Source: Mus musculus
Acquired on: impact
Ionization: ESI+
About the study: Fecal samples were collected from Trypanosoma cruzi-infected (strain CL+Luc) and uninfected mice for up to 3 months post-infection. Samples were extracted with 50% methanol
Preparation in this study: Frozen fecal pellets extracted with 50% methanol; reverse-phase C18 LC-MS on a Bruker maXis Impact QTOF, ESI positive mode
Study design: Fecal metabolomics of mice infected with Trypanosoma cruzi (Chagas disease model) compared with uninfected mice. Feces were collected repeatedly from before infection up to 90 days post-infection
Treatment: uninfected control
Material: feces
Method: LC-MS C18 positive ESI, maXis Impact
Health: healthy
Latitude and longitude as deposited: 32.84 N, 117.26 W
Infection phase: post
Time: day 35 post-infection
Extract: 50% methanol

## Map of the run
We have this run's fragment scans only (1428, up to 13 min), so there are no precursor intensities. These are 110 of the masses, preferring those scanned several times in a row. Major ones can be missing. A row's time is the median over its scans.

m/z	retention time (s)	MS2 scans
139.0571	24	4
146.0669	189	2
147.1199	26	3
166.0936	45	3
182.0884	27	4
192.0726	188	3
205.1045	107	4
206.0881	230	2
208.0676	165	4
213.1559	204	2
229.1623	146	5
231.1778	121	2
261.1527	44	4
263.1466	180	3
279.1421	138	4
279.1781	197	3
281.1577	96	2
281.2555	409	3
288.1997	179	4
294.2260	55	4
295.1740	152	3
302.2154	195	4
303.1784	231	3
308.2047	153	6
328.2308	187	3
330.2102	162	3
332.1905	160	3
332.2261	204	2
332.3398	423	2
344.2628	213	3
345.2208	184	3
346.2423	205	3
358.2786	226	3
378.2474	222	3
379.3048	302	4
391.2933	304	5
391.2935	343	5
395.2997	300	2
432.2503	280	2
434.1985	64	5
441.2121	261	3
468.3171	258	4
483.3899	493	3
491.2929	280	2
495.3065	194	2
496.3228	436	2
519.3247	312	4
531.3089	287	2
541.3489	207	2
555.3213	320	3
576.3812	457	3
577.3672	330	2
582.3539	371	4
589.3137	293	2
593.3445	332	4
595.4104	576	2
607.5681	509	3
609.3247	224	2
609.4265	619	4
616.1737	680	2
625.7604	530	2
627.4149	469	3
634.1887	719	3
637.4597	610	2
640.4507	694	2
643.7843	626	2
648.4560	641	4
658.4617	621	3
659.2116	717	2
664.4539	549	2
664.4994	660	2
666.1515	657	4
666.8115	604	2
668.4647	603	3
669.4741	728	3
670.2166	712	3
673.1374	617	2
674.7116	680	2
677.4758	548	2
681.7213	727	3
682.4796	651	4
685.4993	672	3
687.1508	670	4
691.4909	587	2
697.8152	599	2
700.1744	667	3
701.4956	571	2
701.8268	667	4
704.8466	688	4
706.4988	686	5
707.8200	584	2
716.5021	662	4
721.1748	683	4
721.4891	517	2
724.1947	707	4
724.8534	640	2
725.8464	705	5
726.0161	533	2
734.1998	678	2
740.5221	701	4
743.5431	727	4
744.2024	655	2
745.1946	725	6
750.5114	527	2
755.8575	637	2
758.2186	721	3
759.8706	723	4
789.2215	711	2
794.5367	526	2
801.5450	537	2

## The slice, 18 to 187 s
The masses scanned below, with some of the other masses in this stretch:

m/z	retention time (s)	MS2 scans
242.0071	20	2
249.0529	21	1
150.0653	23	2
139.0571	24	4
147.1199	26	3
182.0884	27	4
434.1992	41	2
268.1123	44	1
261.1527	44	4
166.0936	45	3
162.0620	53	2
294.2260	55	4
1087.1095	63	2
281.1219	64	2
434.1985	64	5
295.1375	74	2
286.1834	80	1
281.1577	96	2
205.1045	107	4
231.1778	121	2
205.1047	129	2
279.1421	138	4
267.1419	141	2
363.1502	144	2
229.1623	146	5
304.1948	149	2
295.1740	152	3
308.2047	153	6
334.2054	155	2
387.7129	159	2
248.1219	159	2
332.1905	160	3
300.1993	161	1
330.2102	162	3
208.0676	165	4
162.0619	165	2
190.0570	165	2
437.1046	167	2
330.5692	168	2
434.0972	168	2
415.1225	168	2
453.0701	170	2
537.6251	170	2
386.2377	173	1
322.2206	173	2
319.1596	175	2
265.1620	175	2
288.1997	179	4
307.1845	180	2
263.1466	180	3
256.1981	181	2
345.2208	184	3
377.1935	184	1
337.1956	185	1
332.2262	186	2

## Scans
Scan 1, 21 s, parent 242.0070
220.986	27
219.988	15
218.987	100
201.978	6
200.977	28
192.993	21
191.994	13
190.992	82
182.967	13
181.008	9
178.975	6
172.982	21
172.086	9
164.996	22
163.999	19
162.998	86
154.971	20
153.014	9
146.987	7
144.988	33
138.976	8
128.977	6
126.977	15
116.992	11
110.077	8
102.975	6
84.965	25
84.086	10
Likely inorganic or metal-containing ion.

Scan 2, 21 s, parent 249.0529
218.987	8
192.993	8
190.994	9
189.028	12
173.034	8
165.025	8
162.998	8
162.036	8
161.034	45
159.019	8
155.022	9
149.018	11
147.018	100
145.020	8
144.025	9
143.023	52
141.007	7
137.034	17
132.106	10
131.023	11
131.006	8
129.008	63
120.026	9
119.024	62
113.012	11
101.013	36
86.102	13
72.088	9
Reads as calcium adduct ion (CaC11H14N2Cl+).

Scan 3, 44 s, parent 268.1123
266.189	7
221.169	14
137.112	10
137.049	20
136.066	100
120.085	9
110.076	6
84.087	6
Candidate ion formulas, none certain: C12H18N3O2S+, score 0.23.

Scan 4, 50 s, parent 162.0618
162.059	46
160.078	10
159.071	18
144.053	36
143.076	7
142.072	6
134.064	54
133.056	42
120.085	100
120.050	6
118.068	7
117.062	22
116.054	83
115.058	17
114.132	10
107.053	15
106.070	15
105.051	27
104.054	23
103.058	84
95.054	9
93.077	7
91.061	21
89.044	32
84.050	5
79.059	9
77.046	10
Likely formula C6H11NO2S ([M+H]+, ion C6H12NO2S+).

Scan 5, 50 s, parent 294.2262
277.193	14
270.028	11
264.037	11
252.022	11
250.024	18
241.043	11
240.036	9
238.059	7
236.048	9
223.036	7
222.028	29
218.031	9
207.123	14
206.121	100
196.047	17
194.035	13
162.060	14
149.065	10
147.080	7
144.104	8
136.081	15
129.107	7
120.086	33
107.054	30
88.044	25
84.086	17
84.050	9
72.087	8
No annotation.

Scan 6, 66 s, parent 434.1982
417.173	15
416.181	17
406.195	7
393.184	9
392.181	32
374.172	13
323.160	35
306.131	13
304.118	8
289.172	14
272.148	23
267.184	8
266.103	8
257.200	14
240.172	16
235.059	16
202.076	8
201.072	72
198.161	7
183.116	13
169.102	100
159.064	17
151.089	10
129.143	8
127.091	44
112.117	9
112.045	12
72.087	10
Precursor loses NH3 to 417.173, C6H10O5 to 272.148.

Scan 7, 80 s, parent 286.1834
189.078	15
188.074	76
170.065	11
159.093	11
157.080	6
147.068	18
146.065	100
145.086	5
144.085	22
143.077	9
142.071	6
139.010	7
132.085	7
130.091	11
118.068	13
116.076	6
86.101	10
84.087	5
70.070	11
Candidate ion formulas, none certain: C15H28NO2S+, score 0.36.

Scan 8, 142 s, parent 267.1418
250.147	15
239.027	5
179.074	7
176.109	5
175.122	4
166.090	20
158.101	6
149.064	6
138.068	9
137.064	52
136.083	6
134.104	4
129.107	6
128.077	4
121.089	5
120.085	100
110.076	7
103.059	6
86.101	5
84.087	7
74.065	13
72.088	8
Ion formula probably C18H19O2+. The call may need more than this one scan. Some main peaks are unassigned, so the spectrum may be mixed.

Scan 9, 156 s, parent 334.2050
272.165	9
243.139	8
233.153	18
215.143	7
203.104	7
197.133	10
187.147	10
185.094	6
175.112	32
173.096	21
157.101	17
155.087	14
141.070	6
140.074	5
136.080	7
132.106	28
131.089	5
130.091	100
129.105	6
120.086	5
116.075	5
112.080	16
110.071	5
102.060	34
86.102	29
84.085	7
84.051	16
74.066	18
Ion formula probably C16H32NO4S+. The call may need more than this one scan. Some main peaks are unassigned, so the spectrum may be mixed.

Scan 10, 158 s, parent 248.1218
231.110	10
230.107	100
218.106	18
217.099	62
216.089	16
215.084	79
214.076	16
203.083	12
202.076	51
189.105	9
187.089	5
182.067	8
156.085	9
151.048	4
Likely metal adduct ion.

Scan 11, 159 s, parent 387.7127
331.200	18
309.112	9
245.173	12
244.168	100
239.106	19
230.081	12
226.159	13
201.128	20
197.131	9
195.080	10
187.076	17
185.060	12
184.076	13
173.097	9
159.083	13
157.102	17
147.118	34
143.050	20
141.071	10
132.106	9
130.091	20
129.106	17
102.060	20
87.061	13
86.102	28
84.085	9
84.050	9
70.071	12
Low-mass fragments fit 157.102 C12H13+, 147.118 C11H15+, 141.071 C11H9+.

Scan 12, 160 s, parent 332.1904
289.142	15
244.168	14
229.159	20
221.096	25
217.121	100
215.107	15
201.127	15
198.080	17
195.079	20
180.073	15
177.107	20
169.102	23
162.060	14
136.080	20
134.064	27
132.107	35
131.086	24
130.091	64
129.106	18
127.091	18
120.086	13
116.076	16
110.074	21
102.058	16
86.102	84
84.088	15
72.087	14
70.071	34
Ion formula probably C19H26NO4+. This scan alone may not settle the call. Some main peaks are unassigned, so the spectrum may be mixed.

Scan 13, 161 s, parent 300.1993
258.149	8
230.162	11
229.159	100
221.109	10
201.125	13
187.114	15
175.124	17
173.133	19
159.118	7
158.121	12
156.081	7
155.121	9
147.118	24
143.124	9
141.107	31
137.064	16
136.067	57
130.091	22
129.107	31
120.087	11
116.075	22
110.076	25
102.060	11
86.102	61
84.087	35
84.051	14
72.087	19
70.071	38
Low-mass fragments fit 159.118 C12H15+, 147.118 C11H15+.

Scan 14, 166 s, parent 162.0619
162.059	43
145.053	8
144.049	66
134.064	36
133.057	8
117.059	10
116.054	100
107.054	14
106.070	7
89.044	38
Likely formula C6H11NO2S ([M+H]+, ion C6H12NO2S+).

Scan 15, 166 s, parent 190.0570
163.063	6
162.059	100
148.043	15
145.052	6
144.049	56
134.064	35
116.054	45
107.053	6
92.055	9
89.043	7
Reads as aluminium adduct ion (AlC10H11O2+).

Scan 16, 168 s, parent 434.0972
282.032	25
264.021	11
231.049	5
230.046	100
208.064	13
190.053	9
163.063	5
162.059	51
Candidate ion formulas, none certain: C15H21N3O10P+, score 0.21.

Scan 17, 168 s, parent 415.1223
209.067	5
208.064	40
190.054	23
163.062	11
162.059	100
Candidate ion formulas, none certain: C14H27N2O8S2+, score 0.10.

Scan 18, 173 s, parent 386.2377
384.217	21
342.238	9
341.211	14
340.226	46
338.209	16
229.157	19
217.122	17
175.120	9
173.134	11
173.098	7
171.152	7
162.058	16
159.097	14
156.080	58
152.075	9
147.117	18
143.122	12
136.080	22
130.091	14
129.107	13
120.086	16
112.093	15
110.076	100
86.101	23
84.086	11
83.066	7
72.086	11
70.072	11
Low-mass fragments fit 173.134 C13H17+.

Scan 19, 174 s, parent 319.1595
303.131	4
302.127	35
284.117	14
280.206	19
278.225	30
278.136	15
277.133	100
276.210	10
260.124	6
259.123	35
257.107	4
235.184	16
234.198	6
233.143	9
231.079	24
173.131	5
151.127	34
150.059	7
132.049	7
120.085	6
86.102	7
Likely metal adduct ion.

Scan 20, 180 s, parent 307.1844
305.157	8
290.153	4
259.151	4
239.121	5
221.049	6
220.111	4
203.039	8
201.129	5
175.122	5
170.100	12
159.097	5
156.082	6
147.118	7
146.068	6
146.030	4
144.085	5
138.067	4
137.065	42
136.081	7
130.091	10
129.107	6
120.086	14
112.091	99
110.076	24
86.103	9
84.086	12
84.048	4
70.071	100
Low-mass fragments fit 156.082 C11H10N+, 147.118 C11H15+.

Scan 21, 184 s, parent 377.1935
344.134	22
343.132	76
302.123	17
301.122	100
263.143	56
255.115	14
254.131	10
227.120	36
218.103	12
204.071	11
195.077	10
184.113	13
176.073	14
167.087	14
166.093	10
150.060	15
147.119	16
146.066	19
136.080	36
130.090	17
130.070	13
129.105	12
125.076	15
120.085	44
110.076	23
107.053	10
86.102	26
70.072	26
Ion formula probably C16H29N2O8+. This scan alone may not settle the call. Some main peaks are unassigned, so the spectrum may be mixed.

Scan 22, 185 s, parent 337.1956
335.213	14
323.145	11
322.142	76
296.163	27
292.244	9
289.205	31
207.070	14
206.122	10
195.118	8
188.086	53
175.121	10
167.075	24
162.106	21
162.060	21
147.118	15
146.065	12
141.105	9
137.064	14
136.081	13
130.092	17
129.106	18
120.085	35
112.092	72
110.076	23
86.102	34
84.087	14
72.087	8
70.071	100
Reads as calcium adduct ion (CaC14H35NO3S+).

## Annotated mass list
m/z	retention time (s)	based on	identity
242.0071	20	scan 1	probably an inorganic or metal-containing ion
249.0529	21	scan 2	probably a calcium adduct ion
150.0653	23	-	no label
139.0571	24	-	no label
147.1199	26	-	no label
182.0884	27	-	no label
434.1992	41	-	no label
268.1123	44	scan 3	no label
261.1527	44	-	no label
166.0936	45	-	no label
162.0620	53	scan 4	probably C6H11NO2S [M+H]+
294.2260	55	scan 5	no label
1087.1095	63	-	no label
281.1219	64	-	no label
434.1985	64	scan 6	no label
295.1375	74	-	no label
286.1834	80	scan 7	no label
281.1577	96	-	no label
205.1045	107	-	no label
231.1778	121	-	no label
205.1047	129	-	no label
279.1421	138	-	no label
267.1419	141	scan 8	tentatively C18H19O2+ (the spectrum may be mixed)
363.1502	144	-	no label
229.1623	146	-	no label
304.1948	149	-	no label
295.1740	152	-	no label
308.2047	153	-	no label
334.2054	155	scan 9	tentatively C16H32NO4S+ (the spectrum may be mixed)
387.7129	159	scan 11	no label
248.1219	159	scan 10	probably a metal adduct ion
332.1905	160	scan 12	tentatively C19H26NO4+ (the spectrum may be mixed)
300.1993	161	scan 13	no label
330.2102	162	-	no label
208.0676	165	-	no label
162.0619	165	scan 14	probably C6H11NO2S [M+H]+
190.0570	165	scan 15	probably an aluminium adduct ion
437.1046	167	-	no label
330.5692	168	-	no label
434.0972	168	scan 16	no label
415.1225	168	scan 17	no label
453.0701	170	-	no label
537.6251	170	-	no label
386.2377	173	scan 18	no label
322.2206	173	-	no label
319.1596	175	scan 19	probably a metal adduct ion
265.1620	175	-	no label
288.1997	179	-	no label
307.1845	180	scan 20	no label
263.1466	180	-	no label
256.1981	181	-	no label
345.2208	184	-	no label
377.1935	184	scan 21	tentatively C16H29N2O8+ (the spectrum may be mixed)
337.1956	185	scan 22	probably a calcium adduct ion
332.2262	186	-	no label